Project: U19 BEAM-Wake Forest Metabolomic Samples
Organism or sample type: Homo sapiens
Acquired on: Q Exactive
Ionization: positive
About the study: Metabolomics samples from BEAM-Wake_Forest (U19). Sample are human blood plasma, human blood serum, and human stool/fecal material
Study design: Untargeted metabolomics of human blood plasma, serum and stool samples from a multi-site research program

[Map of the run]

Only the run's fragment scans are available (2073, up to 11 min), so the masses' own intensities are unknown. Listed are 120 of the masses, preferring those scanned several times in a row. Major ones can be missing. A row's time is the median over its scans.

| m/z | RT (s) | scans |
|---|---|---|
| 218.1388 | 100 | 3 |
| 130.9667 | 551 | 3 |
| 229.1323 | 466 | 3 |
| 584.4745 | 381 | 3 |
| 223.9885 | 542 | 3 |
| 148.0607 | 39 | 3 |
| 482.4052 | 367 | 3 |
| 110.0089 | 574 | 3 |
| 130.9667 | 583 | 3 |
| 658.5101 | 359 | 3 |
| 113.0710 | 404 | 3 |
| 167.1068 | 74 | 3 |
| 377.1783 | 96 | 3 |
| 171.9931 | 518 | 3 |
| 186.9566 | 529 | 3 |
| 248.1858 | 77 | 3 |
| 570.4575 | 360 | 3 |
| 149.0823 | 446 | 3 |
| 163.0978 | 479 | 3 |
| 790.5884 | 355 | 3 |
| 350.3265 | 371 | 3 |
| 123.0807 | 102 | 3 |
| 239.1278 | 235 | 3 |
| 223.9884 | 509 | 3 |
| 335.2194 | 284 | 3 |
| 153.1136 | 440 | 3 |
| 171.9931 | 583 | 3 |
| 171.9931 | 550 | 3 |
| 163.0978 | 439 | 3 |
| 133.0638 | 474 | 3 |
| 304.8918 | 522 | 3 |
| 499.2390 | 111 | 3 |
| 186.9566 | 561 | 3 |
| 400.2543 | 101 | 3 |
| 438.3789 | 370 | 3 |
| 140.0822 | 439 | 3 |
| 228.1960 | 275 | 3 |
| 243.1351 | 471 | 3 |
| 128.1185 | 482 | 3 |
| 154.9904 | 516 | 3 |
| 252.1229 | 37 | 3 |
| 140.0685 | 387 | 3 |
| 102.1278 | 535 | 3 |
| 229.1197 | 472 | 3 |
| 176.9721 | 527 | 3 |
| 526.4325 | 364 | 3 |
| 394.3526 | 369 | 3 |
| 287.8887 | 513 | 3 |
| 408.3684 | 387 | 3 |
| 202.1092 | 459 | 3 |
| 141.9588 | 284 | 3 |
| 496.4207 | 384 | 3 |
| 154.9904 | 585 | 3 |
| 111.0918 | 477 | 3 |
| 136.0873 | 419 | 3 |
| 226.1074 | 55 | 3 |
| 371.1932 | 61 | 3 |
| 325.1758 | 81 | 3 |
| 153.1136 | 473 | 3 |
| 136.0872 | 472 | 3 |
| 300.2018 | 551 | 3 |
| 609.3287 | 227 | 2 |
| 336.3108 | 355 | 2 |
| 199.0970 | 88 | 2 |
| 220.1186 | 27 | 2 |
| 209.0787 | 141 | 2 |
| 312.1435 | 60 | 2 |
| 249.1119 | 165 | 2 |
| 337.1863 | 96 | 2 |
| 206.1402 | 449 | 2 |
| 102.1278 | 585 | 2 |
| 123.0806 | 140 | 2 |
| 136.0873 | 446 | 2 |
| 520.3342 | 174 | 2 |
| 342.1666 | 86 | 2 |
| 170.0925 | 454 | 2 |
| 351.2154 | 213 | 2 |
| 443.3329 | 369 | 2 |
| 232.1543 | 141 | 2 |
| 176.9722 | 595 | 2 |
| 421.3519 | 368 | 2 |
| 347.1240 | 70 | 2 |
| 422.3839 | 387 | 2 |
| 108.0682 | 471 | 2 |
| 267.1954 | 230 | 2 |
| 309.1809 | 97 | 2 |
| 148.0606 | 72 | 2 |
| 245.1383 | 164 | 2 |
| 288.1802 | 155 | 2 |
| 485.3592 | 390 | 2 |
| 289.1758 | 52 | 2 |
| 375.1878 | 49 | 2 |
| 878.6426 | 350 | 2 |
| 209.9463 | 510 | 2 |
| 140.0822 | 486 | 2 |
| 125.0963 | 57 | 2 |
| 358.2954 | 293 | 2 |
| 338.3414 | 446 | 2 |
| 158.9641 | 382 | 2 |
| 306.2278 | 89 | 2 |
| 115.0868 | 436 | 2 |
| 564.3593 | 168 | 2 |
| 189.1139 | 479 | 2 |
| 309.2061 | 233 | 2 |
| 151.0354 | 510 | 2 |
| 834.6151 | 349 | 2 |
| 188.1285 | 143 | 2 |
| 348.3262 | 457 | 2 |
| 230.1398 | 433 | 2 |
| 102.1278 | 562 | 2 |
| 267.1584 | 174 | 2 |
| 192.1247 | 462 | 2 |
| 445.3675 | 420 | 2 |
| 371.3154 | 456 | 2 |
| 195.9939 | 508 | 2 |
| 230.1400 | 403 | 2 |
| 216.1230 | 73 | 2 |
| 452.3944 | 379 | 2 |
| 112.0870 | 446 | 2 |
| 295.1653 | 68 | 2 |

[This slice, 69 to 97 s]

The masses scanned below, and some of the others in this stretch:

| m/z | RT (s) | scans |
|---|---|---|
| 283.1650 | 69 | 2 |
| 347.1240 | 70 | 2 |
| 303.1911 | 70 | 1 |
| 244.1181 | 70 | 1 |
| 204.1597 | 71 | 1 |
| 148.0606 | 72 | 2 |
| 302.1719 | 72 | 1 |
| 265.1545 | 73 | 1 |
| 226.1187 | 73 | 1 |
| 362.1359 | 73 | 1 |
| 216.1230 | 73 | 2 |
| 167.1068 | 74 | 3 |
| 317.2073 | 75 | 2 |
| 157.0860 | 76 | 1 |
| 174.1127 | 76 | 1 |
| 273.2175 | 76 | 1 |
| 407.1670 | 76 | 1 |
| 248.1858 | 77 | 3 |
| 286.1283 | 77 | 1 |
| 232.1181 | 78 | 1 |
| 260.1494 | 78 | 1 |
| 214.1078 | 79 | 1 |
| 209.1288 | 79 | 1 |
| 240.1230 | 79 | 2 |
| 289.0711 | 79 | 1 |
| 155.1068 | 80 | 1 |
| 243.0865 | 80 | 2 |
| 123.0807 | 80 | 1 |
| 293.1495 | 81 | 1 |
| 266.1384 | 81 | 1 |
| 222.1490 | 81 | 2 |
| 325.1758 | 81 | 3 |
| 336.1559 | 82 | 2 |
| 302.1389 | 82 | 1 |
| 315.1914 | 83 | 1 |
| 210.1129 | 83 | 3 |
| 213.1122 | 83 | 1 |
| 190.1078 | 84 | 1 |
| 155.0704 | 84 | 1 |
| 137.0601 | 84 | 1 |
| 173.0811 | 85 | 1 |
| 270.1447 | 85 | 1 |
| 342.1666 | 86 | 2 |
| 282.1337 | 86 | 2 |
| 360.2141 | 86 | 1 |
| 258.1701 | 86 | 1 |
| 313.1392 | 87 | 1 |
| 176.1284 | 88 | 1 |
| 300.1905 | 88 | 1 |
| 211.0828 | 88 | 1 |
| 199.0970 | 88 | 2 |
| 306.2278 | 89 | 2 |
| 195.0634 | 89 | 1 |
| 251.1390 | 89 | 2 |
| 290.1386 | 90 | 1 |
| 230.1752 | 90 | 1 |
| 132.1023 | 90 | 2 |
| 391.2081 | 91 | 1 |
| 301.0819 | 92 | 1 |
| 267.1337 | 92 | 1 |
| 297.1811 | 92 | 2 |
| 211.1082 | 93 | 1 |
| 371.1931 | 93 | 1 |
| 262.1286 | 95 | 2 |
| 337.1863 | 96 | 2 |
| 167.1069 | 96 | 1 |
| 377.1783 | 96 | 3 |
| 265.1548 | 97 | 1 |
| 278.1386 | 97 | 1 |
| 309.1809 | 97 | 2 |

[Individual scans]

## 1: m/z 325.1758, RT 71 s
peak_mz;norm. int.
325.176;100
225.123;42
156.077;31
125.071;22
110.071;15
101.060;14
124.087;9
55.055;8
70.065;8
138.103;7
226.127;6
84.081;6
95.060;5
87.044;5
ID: Likely formula C16H24N2O5 ([M+H]+, ion C16H25N2O5+). A better scan would help confirm this.
Peak assignments:
- m/z 325.176 C16H25N2O5+ (precursor)
- m/z 225.123 C11H17N2O3+
- m/z 125.071 C6H9N2O+
- m/z 101.060 C5H9O2+
- m/z 95.060 C5H7N2+
- m/z 87.044 C4H7O2+
- m/z 84.081 C5H10N+
- m/z 70.065 C4H8N+
- m/z 55.055 C4H7+

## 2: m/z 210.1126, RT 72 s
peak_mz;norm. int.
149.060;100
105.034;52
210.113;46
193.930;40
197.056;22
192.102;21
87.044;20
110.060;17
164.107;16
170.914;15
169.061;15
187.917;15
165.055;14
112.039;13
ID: Ion formula probably C11H16NO3+.
Ranked candidates for C11H15NO3 [M+H]+:
- 0.26 N,N-bis(2-hydroxyethyl)benzamide, O=C(c1ccccc1)N(CCO)CCO
- 0.74 other
Peak assignments:
- m/z 210.113 C11H16NO3+ (precursor)
- m/z 192.102 C11H14NO2+ (H2O lost)
- m/z 165.055 C9H9O3+ (C2H7N lost)
- m/z 164.107 C10H14NO+ (CH2O2 lost)
- m/z 149.060 C9H9O2+ (C2H7NO lost)
- m/z 112.039 C5H6NO2+ (C6H10O lost)
- m/z 110.060 C6H8NO+
- m/z 105.034 C7H5O+
- m/z 87.044 C4H7O2+

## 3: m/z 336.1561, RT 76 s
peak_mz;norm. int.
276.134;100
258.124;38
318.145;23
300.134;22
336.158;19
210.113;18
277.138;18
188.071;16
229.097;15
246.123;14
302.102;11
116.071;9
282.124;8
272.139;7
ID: Likely formula C16H21N3O5 ([M+H]+, ion C16H22N3O5+). A better scan would help confirm this.
Peak assignments:
- m/z 336.158 C16H22N3O5+ (precursor)
- m/z 318.145 C16H20N3O4+ (H2O lost)
- m/z 300.134 C16H18N3O3+ (2 H2O lost)
- m/z 282.124 C16H16N3O2+ (3 H2O lost)
- m/z 276.134 C14H18N3O3+ (C2H4O2 lost)
- m/z 272.139 C15H18N3O2+ (CH2O2 + H2O lost)
- m/z 258.124 C14H16N3O2+ (C2H6O3 lost)
- m/z 246.123 C13H16N3O2+ (C3H6O3 lost)
- m/z 229.097 C13H13N2O2+
- m/z 210.113 C11H16NO3+
- m/z 188.071 C11H10NO2+
- m/z 116.071 C5H10NO2+

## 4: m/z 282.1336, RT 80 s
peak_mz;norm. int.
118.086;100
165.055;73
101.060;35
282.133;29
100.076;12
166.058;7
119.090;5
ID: Ion formula probably C14H20NO5+.
Peak assignments:
- m/z 282.133 C14H20NO5+ (precursor)
- m/z 165.055 C9H9O3+
- m/z 118.086 C5H12NO2+
- m/z 101.060 C5H9O2+
- m/z 100.076 C5H10NO+

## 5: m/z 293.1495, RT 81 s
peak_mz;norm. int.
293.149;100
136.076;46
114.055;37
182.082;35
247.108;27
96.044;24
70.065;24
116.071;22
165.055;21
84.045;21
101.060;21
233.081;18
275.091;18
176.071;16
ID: Ion formula probably C15H21N2O4+. A better scan would help confirm this.
Peak assignments:
- m/z 293.149 C15H21N2O4+ (precursor)
- m/z 247.108 C13H15N2O3+ (C2H6O lost)
- m/z 233.081 C13H13O4+ (C2H8N2 lost)
- m/z 182.082 C9H12NO3+
- m/z 176.071 C10H10NO2+
- m/z 165.055 C9H9O3+
- m/z 136.076 C8H10NO+
- m/z 116.071 C5H10NO2+
- m/z 114.055 C5H8NO2+
- m/z 101.060 C5H9O2+
- m/z 96.044 C5H6NO+
- m/z 84.045 C4H6NO+
- m/z 70.065 C4H8N+

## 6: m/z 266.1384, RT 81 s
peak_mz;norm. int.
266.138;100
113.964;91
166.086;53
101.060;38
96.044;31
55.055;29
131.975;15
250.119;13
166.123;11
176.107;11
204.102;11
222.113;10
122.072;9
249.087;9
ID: Ion formula probably C14H20NO4+.
Peak assignments:
- m/z 266.138 C14H20NO4+ (precursor)
- m/z 222.113 C12H16NO3+ (C2H4O lost)
- m/z 204.102 C12H14NO2+ (C2H6O2 lost)
- m/z 176.107 C11H14NO+ (C3H6O3 lost)
- m/z 166.123 C10H16NO+
- m/z 166.086 C9H12NO2+
- m/z 101.060 C5H9O2+
- m/z 96.044 C5H6NO+
- m/z 55.055 C4H7+

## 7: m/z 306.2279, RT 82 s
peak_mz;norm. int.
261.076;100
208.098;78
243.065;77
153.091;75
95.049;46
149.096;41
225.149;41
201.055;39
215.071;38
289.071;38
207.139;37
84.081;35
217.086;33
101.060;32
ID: Fragments with one fitting formula: 101.060 C5H9O2+, 95.049 C6H7O+, 84.081 C5H10N+.

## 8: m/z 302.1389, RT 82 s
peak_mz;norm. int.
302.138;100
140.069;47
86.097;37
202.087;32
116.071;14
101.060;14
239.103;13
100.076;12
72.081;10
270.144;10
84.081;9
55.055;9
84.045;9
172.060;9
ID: Ion formula probably C17H20NO4+. A better scan would help confirm this.
Peak assignments:
- m/z 302.138 C17H20NO4+ (precursor)
- m/z 202.087 C12H12NO2+
- m/z 172.060 C7H10NO4+
- m/z 116.071 C5H10NO2+
- m/z 101.060 C5H9O2+
- m/z 100.076 C5H10NO+
- m/z 86.097 C5H12N+
- m/z 84.081 C5H10N+
- m/z 84.045 C4H6NO+
- m/z 72.081 C4H10N+
- m/z 55.055 C4H7+

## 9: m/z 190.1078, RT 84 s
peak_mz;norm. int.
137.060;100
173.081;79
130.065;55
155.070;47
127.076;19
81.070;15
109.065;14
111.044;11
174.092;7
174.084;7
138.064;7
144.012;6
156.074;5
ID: Likely formula C8H12O4 ([M+NH4]+, ion C8H16NO4+).
Peak assignments:
- m/z 173.081 C8H13O4+ (NH3 lost)
- m/z 155.070 C8H11O3+ (H2O + NH3 lost)
- m/z 137.060 C8H9O2+ (2 H2O + NH3 lost)
- m/z 127.076 C7H11O2+ (CH5NO2 lost)
- m/z 111.044 C6H7O2+
- m/z 109.065 C7H9O+
- m/z 81.070 C6H9+

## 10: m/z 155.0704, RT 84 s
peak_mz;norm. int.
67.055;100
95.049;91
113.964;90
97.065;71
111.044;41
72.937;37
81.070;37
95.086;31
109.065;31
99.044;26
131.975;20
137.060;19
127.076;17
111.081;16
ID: Composition C8H11O3+; not identified further.
Peak assignments:
- m/z 137.060 C8H9O2+ (H2O lost)
- m/z 127.076 C7H11O2+ (CO lost)
- m/z 111.081 C7H11O+ (CO2 lost)
- m/z 111.044 C6H7O2+ (C2H4O lost)
- m/z 109.065 C7H9O+ (CH2O2 lost)
- m/z 99.044 C5H7O2+ (C3H4O lost)
- m/z 97.065 C6H9O+ (C2H2O2 lost)
- m/z 95.049 C6H7O+ (C2H4O2 lost)
- m/z 81.070 C6H9+ (C2H2O3 lost)
- m/z 67.055 C5H7+ (C3H4O3 lost)

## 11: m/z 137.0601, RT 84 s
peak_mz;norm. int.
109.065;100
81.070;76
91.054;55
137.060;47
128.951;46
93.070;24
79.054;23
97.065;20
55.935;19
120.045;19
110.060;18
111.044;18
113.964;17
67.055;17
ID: Composition C8H9O2+; not identified further.
Peak assignments:
- m/z 137.060 C8H9O2+ (precursor)
- m/z 111.044 C6H7O2+ (C2H2 lost)
- m/z 109.065 C7H9O+ (CO lost)
- m/z 93.070 C7H9+ (CO2 lost)
- m/z 91.054 C7H7+ (CH2O2 lost)
- m/z 81.070 C6H9+ (C2O2 lost)
- m/z 79.054 C6H7+ (C2H2O2 lost)
- m/z 67.055 C5H7+ (C3H2O2 lost)

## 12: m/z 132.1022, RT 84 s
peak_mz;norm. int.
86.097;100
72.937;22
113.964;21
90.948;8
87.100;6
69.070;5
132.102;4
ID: Likely formula C6H13NO2 ([M+H]+, ion C6H14NO2+).
Ranked candidates for C6H13NO2 [M+H]+:
- 0.23 Leucine, CC(C)CC(N)C(=O)O
- 0.12 Isoleucine, CCC(C)C(N)C(=O)O
- 0.05 Norleucine, CCCCC(N)C(=O)O
- 0.60 other
Peak assignments:
- m/z 132.102 C6H14NO2+ (precursor)
- m/z 86.097 C5H12N+ (CH2O2 lost)
- m/z 69.070 C5H9+ (CH5NO2 lost)

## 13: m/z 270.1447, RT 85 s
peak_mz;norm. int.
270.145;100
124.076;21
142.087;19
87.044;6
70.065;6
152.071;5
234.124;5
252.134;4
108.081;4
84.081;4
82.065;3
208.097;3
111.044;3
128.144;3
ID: Ion formula probably C12H20N3O4+.
Peak assignments:
- m/z 270.145 C12H20N3O4+ (precursor)
- m/z 252.134 C12H18N3O3+ (H2O lost)
- m/z 234.124 C12H16N3O2+ (2 H2O lost)
- m/z 208.097 C11H14NO3+ (CH6N2O lost)
- m/z 152.071 C8H10NO2+
- m/z 142.087 C7H12NO2+
- m/z 128.144 C8H18N+
- m/z 124.076 C7H10NO+
- m/z 111.044 C6H7O2+
- m/z 108.081 C7H10N+
- m/z 87.044 C4H7O2+
- m/z 84.081 C5H10N+
- m/z 82.065 C5H8N+
- m/z 70.065 C4H8N+

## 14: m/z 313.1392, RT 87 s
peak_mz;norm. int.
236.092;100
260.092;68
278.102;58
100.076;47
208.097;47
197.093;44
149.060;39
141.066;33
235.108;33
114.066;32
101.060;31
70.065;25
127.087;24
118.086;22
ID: Ion formula probably C14H21N2O6+.
Peak assignments:
- m/z 278.102 C14H16NO5+ (H2O + NH3 lost)
- m/z 260.092 C14H14NO4+ (2 H2O + NH3 lost)
- m/z 236.092 C12H14NO4+ (C2H7NO2 lost)
- m/z 235.108 C12H15N2O3+ (C2H6O3 lost)
- m/z 208.097 C11H14NO3+
- m/z 197.093 C9H13N2O3+
- m/z 149.060 C9H9O2+
- m/z 141.066 C6H9N2O2+
- m/z 127.087 C6H11N2O+
- m/z 118.086 C5H12NO2+
- m/z 101.060 C5H9O2+
- m/z 100.076 C5H10NO+
- m/z 70.065 C4H8N+

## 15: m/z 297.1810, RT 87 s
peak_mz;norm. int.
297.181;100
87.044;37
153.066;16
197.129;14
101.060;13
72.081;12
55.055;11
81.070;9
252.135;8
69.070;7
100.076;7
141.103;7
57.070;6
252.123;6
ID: Ion formula probably C15H25N2O4+.
Peak assignments:
- m/z 297.181 C15H25N2O4+ (precursor)
- m/z 252.123 C13H18NO4+ (C2H7N lost)
- m/z 197.129 C10H17N2O2+
- m/z 153.066 C7H9N2O2+
- m/z 141.103 C7H13N2O+
- m/z 101.060 C5H9O2+
- m/z 100.076 C5H10NO+
- m/z 87.044 C4H7O2+
- m/z 81.070 C6H9+
- m/z 72.081 C4H10N+
- m/z 69.070 C5H9+
- m/z 57.070 C4H9+
- m/z 55.055 C4H7+

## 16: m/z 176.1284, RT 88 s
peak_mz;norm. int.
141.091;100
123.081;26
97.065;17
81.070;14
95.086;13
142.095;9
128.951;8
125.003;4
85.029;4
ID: Likely formula C8H14O3 ([M+NH4]+, ion C8H18NO3+).
Ranked candidates for C8H14O3 [M+NH4]+:
- 0.05 5-ethyl-5-[(1R)-1-hydroxyethyl]oxolan-2-one, CCC1(C(C)O)CCC(=O)O1
- 0.05 4-ethyl-5-oxohexanoic acid, CCC(CCC(=O)O)C(C)=O
- 0.04 6-(1-hydroxyethyl)-5-methyloxan-2-one, CC(O)C1OC(=O)CCC1C
- 0.86 other
Peak assignments:
- m/z 141.091 C8H13O2+ (H2O + NH3 lost)
- m/z 123.081 C8H11O+ (2 H2O + NH3 lost)
- m/z 97.065 C6H9O+
- m/z 95.086 C7H11+
- m/z 85.029 C4H5O2+
- m/z 81.070 C6H9+

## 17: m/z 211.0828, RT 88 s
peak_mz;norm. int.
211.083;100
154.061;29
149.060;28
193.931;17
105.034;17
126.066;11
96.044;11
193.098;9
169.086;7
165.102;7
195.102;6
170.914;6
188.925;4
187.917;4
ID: Likely formula C8H10N4O3 ([M+H]+, ion C8H11N4O3+).

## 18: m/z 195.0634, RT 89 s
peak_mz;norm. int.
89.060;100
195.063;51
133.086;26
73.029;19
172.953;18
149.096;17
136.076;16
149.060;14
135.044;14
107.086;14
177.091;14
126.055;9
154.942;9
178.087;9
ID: Fragments with one fitting formula: 126.055 C6H8NO2+, 107.086 C8H11+, 89.060 C4H9O2+, 73.029 C3H5O2+.

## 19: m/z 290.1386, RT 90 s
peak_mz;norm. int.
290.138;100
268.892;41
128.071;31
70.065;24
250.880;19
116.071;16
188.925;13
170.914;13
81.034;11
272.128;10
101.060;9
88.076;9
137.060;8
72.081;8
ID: Likely formula C16H19NO4 ([M+H]+, ion C16H20NO4+).
Ranked candidates for C16H19NO4 [M+H]+:
- 0.15 Pseudolycorine, COc1cc2c(cc1O)C1C(O)C(O)C=C3CCN(C2)C31
- 0.85 other
Peak assignments:
- m/z 290.138 C16H20NO4+ (precursor)
- m/z 272.128 C16H18NO3+ (H2O lost)
- m/z 137.060 C8H9O2+
- m/z 128.071 C6H10NO2+
- m/z 116.071 C5H10NO2+
- m/z 101.060 C5H9O2+
- m/z 88.076 C4H10NO+
- m/z 81.034 C5H5O+
- m/z 72.081 C4H10N+
- m/z 70.065 C4H8N+

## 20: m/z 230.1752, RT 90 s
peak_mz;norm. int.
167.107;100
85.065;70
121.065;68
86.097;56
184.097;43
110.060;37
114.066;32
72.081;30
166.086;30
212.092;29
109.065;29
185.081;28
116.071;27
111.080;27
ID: Composition C12H24NO3+; not identified further.
Peak assignments:
- m/z 167.107 C10H15O2+
- m/z 121.065 C8H9O+
- m/z 111.080 C7H11O+
- m/z 109.065 C7H9O+
- m/z 85.065 C5H9O+

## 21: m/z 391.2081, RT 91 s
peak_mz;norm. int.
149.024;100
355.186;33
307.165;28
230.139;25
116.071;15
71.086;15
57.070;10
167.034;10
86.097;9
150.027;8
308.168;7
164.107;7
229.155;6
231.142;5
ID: Likely formula C17H30N2O8 ([M+H]+, ion C17H31N2O8+). Class: Carboxylic acids and derivatives. A better scan would help confirm this.
Ranked candidates for C17H30N2O8 [M+H]+:
- 0.12 CC(C)CC(NCC(=O)C(O)C(O)C(O)CO)C(=O)N1CCCC1C(=O)O (in silico)
- 0.88 other
Peak assignments:
- m/z 355.186 C17H27N2O6+ (2 H2O lost)
- m/z 307.165 C16H23N2O4+
- m/z 230.139 C11H20NO4+
- m/z 229.155 C11H21N2O3+
- m/z 167.034 C8H7O4+
- m/z 164.107 C10H14NO+
- m/z 149.024 C8H5O3+
- m/z 116.071 C5H10NO2+
- m/z 86.097 C5H12N+
- m/z 71.086 C5H11+
- m/z 57.070 C4H9+

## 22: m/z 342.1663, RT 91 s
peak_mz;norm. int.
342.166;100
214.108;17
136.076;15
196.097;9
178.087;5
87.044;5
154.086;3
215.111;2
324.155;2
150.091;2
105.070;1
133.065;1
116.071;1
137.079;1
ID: Formula C15H23N3O6 ([M+H]+), rings plus double bonds: 6. No structure assigned.
Peak assignments:
- m/z 342.166 C15H24N3O6+ (precursor)
- m/z 324.155 C15H22N3O5+ (H2O lost)
- m/z 214.108 C10H16NO4+
- m/z 196.097 C10H14NO3+
- m/z 178.087 C10H12NO2+
- m/z 154.086 C8H12NO2+
- m/z 150.091 C9H12NO+
- m/z 136.076 C8H10NO+
- m/z 133.065 C9H9O+
- m/z 116.071 C5H10NO2+
- m/z 105.070 C8H9+
- m/z 87.044 C4H7O2+

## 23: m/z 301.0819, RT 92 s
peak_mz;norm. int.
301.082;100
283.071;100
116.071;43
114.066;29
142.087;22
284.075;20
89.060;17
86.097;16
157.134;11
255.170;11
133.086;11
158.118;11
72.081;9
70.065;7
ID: Likely formula C15H12N2O5 ([M+H]+, ion C15H13N2O5+).

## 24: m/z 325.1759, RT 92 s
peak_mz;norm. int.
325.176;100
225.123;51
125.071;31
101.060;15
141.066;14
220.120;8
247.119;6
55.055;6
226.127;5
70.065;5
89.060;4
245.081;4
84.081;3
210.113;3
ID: Likely formula C16H24N2O5 ([M+H]+, ion C16H25N2O5+). A better scan would help confirm this.
Peak assignments:
- m/z 325.176 C16H25N2O5+ (precursor)
- m/z 225.123 C11H17N2O3+
- m/z 210.113 C11H16NO3+
- m/z 141.066 C6H9N2O2+
- m/z 125.071 C6H9N2O+
- m/z 101.060 C5H9O2+
- m/z 89.060 C4H9O2+
- m/z 84.081 C5H10N+
- m/z 70.065 C4H8N+
- m/z 55.055 C4H7+

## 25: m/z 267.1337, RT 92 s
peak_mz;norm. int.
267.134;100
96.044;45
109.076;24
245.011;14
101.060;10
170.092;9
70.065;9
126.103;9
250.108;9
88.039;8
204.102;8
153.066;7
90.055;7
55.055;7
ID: Likely formula C13H18N2O4 ([M+H]+, ion C13H19N2O4+).
Peak assignments:
- m/z 267.134 C13H19N2O4+ (precursor)
- m/z 250.108 C13H16NO4+ (NH3 lost)
- m/z 204.102 C12H14NO2+ (CH5NO2 lost)
- m/z 153.066 C7H9N2O2+
- m/z 109.076 C6H9N2+
- m/z 101.060 C5H9O2+
- m/z 96.044 C5H6NO+
- m/z 90.055 C3H8NO2+
- m/z 88.039 C3H6NO2+
- m/z 70.065 C4H8N+
- m/z 55.055 C4H7+

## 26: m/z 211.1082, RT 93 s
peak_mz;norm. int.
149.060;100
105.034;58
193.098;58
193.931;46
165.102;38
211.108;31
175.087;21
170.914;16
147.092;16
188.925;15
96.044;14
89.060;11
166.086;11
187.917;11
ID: Composition C10H15N2O3+; not identified further.
Ranked candidates:
- 0.08 2-amino-4-oxo-4-phenylbutanoic acid, NC(CC(=O)c1ccccc1)C(=O)O as [M+NH4]+
- 0.07 Pelopurin A, O=C1C2CCCN2C(=O)C2(O)CCCN12 as [M+H]+
- 0.85 other
Peak assignments:
- m/z 211.108 C10H15N2O3+ (precursor)
- m/z 193.098 C10H13N2O2+ (H2O lost)
- m/z 175.087 C10H11N2O+ (2 H2O lost)
- m/z 166.086 C9H12NO2+ (CH3NO lost)
- m/z 165.102 C9H13N2O+ (CH2O2 lost)
- m/z 149.060 C9H9O2+ (CH6N2O lost)
- m/z 147.092 C9H11N2+ (CH2O2 + H2O lost)
- m/z 105.034 C7H5O+
- m/z 96.044 C5H6NO+
- m/z 89.060 C4H9O2+

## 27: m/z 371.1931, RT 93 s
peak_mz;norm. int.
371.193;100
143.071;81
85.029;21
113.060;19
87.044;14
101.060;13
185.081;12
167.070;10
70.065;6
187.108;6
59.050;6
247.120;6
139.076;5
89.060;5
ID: Tentative formulas, best first: C16H27N4O6+, score 0.76. The first would be C16H26N4O6 as [M+H]+. Assuming C16H27N4O6+: assigned ions: 187.108 C8H15N2O3+, 185.081 C9H13O4+, 167.070 C9H11O3+, 143.071 C7H11O3+, 139.076 C8H11O2+, 113.060 C6H9O2+, 101.060 C5H9O2+, 89.060 C4H9O2+, 87.044 C4H7O2+, 85.029 C4H5O2+, 70.065 C4H8N+, 59.050 C3H7O+.

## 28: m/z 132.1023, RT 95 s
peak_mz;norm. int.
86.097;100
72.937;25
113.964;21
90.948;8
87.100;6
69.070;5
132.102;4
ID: Likely formula C6H13NO2 ([M+H]+, ion C6H14NO2+).
Ranked candidates for C6H13NO2 [M+H]+:
- 0.23 Leucine, CC(C)CC(N)C(=O)O
- 0.12 Isoleucine, CCC(C)C(N)C(=O)O
- 0.05 Norleucine, CCCCC(N)C(=O)O
- 0.60 other
Peak assignments:
- m/z 132.102 C6H14NO2+ (precursor)
- m/z 86.097 C5H12N+ (CH2O2 lost)
- m/z 69.070 C5H9+ (CH5NO2 lost)

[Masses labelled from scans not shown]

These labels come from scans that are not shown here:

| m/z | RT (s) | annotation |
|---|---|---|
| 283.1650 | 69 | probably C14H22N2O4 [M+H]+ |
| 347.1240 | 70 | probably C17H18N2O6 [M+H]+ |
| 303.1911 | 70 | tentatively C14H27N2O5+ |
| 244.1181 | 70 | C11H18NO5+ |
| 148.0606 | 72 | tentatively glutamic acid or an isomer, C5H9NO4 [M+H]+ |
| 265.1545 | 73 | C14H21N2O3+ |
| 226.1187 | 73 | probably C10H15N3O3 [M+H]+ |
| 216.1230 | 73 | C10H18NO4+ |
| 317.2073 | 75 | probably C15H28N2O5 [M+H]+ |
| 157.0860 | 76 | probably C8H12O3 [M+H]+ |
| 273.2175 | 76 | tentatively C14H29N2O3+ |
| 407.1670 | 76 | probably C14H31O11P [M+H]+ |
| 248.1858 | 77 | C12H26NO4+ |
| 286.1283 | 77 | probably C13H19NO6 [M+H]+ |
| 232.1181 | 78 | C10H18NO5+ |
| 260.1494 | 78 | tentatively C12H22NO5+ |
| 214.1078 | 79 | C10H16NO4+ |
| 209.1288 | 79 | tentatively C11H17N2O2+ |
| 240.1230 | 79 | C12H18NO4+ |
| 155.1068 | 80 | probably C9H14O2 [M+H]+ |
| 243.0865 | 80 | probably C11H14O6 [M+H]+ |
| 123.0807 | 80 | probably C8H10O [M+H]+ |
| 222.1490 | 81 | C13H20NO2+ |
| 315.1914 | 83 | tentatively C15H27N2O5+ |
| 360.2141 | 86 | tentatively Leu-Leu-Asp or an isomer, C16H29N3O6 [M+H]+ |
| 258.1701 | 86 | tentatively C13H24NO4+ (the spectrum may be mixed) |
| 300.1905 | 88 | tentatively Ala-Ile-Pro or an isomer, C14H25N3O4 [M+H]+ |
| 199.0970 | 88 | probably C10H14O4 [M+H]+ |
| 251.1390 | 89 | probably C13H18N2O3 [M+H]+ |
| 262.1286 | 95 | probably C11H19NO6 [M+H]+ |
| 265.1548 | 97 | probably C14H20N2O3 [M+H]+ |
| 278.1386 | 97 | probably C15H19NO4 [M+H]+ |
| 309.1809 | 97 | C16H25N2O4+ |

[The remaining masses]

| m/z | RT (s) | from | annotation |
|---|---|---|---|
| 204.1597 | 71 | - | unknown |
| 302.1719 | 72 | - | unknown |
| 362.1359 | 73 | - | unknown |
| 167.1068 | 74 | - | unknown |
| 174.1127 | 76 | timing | probably [M+NH4]+ of the molecule that gives 157.0860 (C8H12O3) |
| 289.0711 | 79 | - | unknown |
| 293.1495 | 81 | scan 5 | tentatively C15H21N2O4+ |
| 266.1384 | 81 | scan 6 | tentatively C14H20NO4+ |
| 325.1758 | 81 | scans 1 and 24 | probably C16H24N2O5 [M+H]+ |
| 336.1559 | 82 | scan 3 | probably C16H21N3O5 [M+H]+ |
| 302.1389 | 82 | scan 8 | tentatively C17H20NO4+ |
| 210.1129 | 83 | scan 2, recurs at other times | tentatively C11H16NO3+ (perhaps background, or a peak's tail) |
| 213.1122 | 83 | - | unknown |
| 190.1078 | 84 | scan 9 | probably C8H12O4 [M+NH4]+ |
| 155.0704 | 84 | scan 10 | C8H11O3+ |
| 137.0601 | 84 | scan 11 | C8H9O2+ |
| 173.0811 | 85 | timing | probably [M+H]+ of the molecule that gives 190.1078 (C8H12O4) |
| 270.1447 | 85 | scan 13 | tentatively C12H20N3O4+ |
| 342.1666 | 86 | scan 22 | probably C15H23N3O6 [M+H]+ |
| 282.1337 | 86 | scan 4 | tentatively C14H20NO5+ |
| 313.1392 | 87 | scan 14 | tentatively C14H21N2O6+ |
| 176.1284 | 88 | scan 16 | probably C8H14O3 [M+NH4]+ |
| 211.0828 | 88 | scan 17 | probably C8H10N4O3 [M+H]+ |
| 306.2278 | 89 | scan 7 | unknown |
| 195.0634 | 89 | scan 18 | unknown |
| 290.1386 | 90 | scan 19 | probably C16H19NO4 [M+H]+ |
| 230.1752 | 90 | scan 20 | C12H24NO3+ |
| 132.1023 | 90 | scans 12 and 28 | probably C6H13NO2 [M+H]+ |
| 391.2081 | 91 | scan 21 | probably C17H30N2O8 [M+H]+ |
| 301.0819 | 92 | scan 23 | probably C15H12N2O5 [M+H]+ |
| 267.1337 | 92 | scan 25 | probably C13H18N2O4 [M+H]+ |
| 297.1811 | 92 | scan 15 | tentatively C15H25N2O4+ |
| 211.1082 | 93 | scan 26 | C10H15N2O3+ |
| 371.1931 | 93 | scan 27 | unknown |
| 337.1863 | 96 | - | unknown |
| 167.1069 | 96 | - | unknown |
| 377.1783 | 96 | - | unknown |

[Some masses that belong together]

- At 76 s, 2 masses probably come from one molecule, C8H12O3: 157.0860 [M+H]+ and 174.1127 [M+NH4]+.
- At 84 s, 2 masses probably come from one molecule, C8H12O4: 190.1078 [M+NH4]+ and 173.0811 [M+H]+.